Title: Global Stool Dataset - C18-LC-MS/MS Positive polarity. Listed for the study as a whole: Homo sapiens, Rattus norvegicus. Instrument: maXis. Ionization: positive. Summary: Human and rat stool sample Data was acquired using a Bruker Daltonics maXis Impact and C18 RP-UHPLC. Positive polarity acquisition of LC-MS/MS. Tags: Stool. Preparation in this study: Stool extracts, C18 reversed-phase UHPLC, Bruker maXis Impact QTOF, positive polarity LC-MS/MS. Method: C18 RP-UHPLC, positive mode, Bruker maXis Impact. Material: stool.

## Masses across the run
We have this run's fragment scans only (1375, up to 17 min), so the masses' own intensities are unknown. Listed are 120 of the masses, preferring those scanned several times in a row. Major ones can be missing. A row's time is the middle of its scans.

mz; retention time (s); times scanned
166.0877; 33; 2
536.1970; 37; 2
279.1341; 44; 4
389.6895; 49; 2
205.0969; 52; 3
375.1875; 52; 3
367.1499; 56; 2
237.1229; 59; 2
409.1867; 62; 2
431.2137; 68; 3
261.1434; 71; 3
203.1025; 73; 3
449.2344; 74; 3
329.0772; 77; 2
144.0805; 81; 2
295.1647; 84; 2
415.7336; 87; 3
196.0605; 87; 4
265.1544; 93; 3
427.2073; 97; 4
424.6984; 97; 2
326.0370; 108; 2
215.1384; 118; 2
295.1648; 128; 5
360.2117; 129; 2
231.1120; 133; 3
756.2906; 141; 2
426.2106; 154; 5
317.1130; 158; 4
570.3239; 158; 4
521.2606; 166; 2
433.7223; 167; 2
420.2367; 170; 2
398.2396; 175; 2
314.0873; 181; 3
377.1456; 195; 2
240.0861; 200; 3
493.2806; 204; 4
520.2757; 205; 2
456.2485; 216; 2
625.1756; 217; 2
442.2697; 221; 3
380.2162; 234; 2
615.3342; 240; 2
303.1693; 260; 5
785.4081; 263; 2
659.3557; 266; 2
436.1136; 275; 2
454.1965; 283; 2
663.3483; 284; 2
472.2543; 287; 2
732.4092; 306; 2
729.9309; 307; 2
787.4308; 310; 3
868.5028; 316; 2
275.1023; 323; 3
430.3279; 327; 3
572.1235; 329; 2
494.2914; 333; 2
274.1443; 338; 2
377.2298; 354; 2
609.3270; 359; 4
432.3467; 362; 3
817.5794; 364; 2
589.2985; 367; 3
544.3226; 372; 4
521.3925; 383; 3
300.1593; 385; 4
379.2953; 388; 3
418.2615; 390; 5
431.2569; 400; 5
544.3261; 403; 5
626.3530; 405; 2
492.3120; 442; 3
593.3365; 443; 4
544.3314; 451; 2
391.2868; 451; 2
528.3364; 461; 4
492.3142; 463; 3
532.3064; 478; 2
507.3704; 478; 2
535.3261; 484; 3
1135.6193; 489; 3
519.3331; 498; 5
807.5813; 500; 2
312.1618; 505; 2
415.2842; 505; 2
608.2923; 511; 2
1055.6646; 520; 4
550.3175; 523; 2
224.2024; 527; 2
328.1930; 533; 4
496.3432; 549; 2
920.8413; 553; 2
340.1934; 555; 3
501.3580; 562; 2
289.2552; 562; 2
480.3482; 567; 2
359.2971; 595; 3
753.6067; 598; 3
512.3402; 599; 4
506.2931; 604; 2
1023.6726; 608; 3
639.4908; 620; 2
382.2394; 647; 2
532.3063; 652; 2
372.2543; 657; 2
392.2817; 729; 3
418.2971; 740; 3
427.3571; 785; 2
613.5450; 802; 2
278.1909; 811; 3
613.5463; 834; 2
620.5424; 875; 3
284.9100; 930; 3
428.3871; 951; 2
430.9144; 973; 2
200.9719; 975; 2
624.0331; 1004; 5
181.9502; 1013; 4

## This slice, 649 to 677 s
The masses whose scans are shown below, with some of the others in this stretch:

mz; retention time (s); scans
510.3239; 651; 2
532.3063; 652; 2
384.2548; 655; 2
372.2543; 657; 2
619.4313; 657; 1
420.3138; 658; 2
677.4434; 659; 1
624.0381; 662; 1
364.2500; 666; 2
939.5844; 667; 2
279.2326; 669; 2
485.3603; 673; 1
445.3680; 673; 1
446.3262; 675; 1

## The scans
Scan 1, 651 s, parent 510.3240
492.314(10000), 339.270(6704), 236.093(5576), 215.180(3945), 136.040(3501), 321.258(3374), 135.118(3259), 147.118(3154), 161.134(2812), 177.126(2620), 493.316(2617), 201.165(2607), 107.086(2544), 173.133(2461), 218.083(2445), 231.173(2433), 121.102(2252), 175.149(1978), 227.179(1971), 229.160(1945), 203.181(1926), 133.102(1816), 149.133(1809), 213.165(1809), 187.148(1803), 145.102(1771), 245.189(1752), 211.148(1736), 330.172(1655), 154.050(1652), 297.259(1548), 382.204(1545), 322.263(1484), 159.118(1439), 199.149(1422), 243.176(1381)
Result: Tentative composition C31H44NO5+.
Fragment ions: 107.086 C8H11+ | 121.102 C9H13+ | 133.102 C10H13+ | 135.118 C10H15+ | 136.040 C7H6NO2+ | 145.102 C11H13+ | 147.118 C11H15+ | 149.133 C11H17+ | 154.050 C7H8NO3+ | 159.118 C12H15+ | 161.134 C12H17+ | 173.133 C13H17+ | 175.149 C13H19+ | 187.148 C14H19+ | 199.149 C15H19+ | 201.165 C15H21+ | 203.181 C15H23+ | 211.148 C16H19+ | 213.165 C16H21+ | 215.180 C16H23+ | 218.083 C12H12NO3+ | 227.179 C17H23+ | 229.160 C16H21O+ | 231.173 C16H23O+ | 236.093 C12H14NO4+ | 243.176 C17H23O+ | 245.189 C17H25O+ | 297.259 C22H33+ | 321.258 C24H33+ | 330.172 C19H24NO4+ | 339.270 C24H35O+ | 382.204 C23H28NO4+ | 492.314 C31H42NO4+ (H2O lost)

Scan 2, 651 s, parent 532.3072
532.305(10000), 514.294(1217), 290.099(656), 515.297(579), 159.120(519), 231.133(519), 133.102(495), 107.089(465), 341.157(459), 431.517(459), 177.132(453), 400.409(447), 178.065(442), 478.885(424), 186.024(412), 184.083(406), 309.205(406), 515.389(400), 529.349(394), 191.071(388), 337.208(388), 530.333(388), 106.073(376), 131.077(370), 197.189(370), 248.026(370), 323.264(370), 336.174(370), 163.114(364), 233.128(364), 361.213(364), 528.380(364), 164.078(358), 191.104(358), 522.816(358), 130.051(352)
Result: Tentative composition C31H43NNaO5+. This ion alone may not settle the call.

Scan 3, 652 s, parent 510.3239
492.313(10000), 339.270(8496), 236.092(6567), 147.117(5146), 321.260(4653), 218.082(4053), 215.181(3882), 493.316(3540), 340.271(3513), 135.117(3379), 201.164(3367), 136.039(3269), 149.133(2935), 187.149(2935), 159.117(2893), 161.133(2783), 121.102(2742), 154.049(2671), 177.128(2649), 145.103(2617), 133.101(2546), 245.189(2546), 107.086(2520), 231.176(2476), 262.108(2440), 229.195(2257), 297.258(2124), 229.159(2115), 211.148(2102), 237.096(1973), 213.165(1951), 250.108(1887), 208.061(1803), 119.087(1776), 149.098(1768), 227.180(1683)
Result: Tentative composition C31H44NO5+.
Fragment ions: 107.086 C8H11+ | 119.087 C9H11+ | 121.102 C9H13+ | 133.101 C10H13+ | 135.117 C10H15+ | 136.039 C7H6NO2+ | 145.103 C11H13+ | 147.117 C11H15+ | 149.098 C10H13O+ | 149.133 C11H17+ | 154.049 C7H8NO3+ | 159.117 C12H15+ | 161.133 C12H17+ | 177.128 C12H17O+ | 187.149 C14H19+ | 201.164 C15H21+ | 208.061 C10H10NO4+ | 211.148 C16H19+ | 213.165 C16H21+ | 215.181 C16H23+ | 218.082 C12H12NO3+ | 227.180 C17H23+ | 229.159 C16H21O+ | 229.195 C17H25+ | 231.176 C16H23O+ | 236.092 C12H14NO4+ | 245.189 C17H25O+ | 250.108 C13H16NO4+ | 262.108 C14H16NO4+ | 297.258 C22H33+ | 321.260 C24H33+ | 339.270 C24H35O+ | 492.313 C31H42NO4+ (H2O lost)
Ranked candidates for C31H45NO6 [M+H-H2O]+: CC(CCC(=O)Nc1ccc(O)c(C(=O)O)c1)C1CCC2C3CCC4CC(O)CCC4(C)C3CC(O)C12C (in silico): 20% | something else: 80%

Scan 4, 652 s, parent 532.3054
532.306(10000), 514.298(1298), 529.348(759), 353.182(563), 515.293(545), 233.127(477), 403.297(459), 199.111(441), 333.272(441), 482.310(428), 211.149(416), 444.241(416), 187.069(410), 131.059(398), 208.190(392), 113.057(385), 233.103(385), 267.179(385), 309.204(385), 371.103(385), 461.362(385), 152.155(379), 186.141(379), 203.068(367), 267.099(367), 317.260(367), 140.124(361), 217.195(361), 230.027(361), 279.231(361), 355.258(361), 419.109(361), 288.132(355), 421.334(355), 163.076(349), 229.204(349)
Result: Tentative composition C31H43NNaO5+. This ion alone may not settle the call.
Fragment ions: 113.057 C4H10NaO2+ | 163.076 C10H11O2+ | 203.068 C10H12NaO3+ | 267.099 C15H16NaO3+ | 355.258 C22H36NaO2+ | 514.298 C31H41NNaO4+ (H2O lost) | 532.306 precursor

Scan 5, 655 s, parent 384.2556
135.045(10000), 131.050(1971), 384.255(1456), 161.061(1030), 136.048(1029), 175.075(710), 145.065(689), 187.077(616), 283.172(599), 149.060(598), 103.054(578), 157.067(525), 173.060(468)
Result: Neutral formula C24H33NO3 ([M+H]+); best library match guineensine, SMILES CC(C)CNC(=O)C=CC=CCCCCCCC=Cc1ccc2c(c1)OCO2. Chain, branch and double-bond positions are not determined. Compound class: Organoheterocyclic compounds > Benzodioxoles.
Fragment ions: 103.054 C8H7+ | 131.050 C9H7O+ | 135.045 C8H7O2+ | 145.065 C10H9O+ | 149.060 C9H9O2+ | 157.067 C11H9O+ | 161.061 C10H9O2+ | 173.060 C11H9O2+ | 175.075 C11H11O2+ | 187.077 C12H11O2+ | 283.172 C19H23O2+ | 384.255 precursor

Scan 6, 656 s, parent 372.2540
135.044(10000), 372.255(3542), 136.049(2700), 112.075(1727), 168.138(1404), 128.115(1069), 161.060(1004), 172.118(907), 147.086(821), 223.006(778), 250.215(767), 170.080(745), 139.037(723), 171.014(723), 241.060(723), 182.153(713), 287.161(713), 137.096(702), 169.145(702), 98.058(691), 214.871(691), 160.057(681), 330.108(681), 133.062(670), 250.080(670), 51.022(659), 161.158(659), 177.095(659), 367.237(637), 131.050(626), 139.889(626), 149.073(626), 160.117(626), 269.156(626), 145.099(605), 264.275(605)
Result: Ion C23H34NO3+, likely [M+H]+ of C23H33NO3; structure open.
Fragment ions: 51.022 C4H3+ | 112.075 C6H10NO+ | 131.050 C9H7O+ | 135.044 C8H7O2+ | 137.096 C9H13O+ | 161.060 C10H9O2+ | 168.138 C10H18NO+ | 182.153 C11H20NO+ | 250.215 C16H28NO+ | 269.156 C18H21O2+ | 372.255 precursor

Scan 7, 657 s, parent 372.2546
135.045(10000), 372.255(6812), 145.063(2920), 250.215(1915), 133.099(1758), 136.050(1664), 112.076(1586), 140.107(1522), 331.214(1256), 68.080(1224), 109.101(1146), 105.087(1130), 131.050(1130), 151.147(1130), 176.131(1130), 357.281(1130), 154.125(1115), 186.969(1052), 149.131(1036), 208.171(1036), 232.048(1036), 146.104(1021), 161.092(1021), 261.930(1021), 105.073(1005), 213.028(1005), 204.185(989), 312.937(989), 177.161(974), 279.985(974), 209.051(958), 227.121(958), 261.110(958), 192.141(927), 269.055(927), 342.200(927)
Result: Tentative composition C23H34NO3+. This scan alone may not settle the call.

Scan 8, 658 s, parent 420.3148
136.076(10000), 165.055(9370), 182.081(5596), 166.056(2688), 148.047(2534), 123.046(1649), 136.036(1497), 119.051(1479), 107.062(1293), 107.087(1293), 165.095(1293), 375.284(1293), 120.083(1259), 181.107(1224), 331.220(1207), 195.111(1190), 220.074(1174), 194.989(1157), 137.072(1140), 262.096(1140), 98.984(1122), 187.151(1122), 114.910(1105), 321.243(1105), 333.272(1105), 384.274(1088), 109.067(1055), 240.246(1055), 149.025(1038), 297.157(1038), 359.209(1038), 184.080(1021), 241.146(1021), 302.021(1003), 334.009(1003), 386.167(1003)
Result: [M+H]+ of C25H41NO4; probably Tyr-C16:0, CCCCCCCCCCCCCCCC(=O)NC(Cc1ccc(O)cc1)C(=O)O or a near isomer. Likely class: Carboxylic acids and derivatives.
Fragment ions: 107.087 C8H11+ | 109.067 C7H9O+ | 123.046 C7H7O2+ | 136.076 C8H10NO+ | 149.025 C8H5O3+ | 165.055 C9H9O3+ | 182.081 C9H12NO3+ | 187.151 C14H19+ | 241.146 C13H21O4+ | 321.243 C20H33O3+ (C5H9NO lost)
Ranked candidates for C25H41NO4 [M+H]+: Tyr-C16:0, CCCCCCCCCCCCCCCC(=O)NC(Cc1ccc(O)cc1)C(=O)O: 41% | something else: 59%

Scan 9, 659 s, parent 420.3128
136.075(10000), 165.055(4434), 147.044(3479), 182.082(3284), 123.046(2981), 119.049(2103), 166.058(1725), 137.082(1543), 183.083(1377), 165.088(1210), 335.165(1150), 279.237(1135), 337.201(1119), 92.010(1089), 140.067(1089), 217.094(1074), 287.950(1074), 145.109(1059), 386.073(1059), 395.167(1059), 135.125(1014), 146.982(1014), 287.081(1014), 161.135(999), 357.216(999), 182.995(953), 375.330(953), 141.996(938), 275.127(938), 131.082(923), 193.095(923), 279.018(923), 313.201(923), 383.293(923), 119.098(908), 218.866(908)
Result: [M+H]+ of C25H41NO4; probably Tyr-C16:0, CCCCCCCCCCCCCCCC(=O)NC(Cc1ccc(O)cc1)C(=O)O or a near isomer. Likely class: Carboxylic acids and derivatives.
Fragment ions: 119.049 C8H7O+ | 123.046 C7H7O2+ | 136.075 C8H10NO+ | 137.082 C5H13O4+ | 147.044 C9H7O2+ | 165.055 C9H9O3+ | 182.082 C9H12NO3+
Ranked candidates for C25H41NO4 [M+H]+: Tyr-C16:0, CCCCCCCCCCCCCCCC(=O)NC(Cc1ccc(O)cc1)C(=O)O: 37% | ethyl 3-(4-hydroxyphenyl)-2-(tetradecanoylamino)propanoate, CCCCCCCCCCCCCC(=O)NC(Cc1ccc(O)cc1)C(=O)OCC: 5% | something else: 58%

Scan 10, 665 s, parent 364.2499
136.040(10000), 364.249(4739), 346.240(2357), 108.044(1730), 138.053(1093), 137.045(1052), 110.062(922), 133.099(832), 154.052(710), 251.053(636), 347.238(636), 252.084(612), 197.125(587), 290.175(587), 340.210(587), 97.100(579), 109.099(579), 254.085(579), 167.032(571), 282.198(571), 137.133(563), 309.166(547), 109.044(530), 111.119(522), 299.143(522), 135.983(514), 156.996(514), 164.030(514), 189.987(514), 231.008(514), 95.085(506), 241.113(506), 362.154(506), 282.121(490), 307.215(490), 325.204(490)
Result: Ion C21H34NO4+, likely [M+H]+ of C21H33NO4; structure open.
Fragment ions: 95.085 C7H11+ | 97.100 C7H13+ | 108.044 C6H6NO+ | 111.119 C8H15+ | 136.040 C7H6NO2+ | 137.133 C10H17+ | 154.052 C7H8NO3+ | 290.175 C17H24NO3+ (C4H10O lost) | 346.240 C21H32NO3+ (H2O lost) | 364.249 precursor
Ranked candidates for C21H33NO4 [M+H]+: 2-hydroxy-5-(tetradecanoylamino)benzoic acid, CCCCCCCCCCCCCC(=O)Nc1ccc(O)c(C(=O)O)c1: 10% | something else: 90%

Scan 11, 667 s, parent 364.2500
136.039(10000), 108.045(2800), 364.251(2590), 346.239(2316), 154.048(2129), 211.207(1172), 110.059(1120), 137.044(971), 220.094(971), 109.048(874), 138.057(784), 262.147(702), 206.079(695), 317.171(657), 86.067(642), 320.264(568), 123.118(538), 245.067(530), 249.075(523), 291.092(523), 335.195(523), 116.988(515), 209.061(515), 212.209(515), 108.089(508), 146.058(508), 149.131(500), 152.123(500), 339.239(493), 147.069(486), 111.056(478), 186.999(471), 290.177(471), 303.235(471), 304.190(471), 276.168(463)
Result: Ion C21H34NO4+, likely [M+H]+ of C21H33NO4; structure open.
Fragment ions: 108.045 C6H6NO+ | 110.059 C6H8NO+ | 123.118 C9H15+ | 136.039 C7H6NO2+ | 211.207 C14H27O+ | 262.147 C15H20NO3+ | 290.177 C17H24NO3+ (C4H10O lost) | 303.235 C20H31O2+ (CH3NO2 lost) | 304.190 C18H26NO3+ (C3H8O lost) | 346.239 C21H32NO3+ (H2O lost) | 364.251 precursor

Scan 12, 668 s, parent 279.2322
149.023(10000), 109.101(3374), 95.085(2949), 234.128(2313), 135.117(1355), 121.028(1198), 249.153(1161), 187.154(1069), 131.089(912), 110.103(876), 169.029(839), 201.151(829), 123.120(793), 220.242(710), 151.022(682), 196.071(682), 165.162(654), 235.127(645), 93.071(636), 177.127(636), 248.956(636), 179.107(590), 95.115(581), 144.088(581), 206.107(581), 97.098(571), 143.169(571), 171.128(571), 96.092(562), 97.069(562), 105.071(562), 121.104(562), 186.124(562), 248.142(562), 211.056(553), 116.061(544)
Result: Ion formula C18H31O2+; adduct and structure open. This scan alone may not settle the call. Much of the strong signal is not assigned to this ion.

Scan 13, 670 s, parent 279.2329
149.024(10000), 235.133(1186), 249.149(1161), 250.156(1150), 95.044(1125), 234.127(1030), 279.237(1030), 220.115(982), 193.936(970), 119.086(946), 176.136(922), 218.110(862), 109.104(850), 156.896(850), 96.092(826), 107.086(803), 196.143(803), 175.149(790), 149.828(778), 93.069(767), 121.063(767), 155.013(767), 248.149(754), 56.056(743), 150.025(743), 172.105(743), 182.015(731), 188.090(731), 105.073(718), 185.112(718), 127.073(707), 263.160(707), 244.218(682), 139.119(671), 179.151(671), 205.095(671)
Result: Ion formula C18H31O2+; adduct and structure open. This scan alone may not settle the call. Much of the strong signal is not assigned to this ion.

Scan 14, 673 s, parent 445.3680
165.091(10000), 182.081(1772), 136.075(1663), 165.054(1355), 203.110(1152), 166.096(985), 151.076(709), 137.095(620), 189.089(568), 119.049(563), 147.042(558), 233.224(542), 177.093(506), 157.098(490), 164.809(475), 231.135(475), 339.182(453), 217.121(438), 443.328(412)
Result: Tentative composition C29H49O3+.
Fragment ions: 119.049 C8H7O+ | 137.095 C9H13O+ | 151.076 C9H11O2+ | 165.054 C9H9O3+ | 165.091 C10H13O2+ | 177.093 C11H13O2+ | 203.110 C13H15O2+ | 217.121 C14H17O2+

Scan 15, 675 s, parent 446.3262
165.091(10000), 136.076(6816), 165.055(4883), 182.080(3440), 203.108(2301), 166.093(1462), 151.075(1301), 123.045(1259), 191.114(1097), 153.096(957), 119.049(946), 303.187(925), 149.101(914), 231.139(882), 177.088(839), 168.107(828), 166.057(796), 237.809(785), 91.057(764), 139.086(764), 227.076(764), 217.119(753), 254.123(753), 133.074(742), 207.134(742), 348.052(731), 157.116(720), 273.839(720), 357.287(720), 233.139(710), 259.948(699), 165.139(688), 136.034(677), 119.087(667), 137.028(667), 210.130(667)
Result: Tentative composition C27H44NO4+.
Fragment ions: 119.049 C8H7O+ | 119.087 C9H11+ | 123.045 C7H7O2+ | 136.076 C8H10NO+ | 151.075 C9H11O2+ | 165.055 C9H9O3+ | 165.091 C10H13O2+ | 182.080 C9H12NO3+ | 203.108 C13H15O2+ | 210.130 C15H16N+ | 231.139 C15H19O2+

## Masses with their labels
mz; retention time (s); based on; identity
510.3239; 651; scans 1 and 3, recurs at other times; tentatively C31H44NO5+ (perhaps background, or a peak's tail)
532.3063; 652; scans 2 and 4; tentatively C31H43NNaO5+
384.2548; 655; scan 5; putatively guineensine or an isomer, C24H33NO3 [M+H]+
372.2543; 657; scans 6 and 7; probably C23H33NO3 [M+H]+
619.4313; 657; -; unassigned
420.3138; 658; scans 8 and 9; likely Tyr-C16:0 or an isomer, C25H41NO4 [M+H]+
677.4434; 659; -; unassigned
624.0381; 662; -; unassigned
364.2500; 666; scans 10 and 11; probably C21H33NO4 [M+H]+
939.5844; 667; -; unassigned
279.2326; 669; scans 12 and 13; probably C18H31O2+ (the spectrum may be mixed)
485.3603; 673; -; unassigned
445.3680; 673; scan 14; tentatively C29H49O3+
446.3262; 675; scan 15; tentatively C27H44NO4+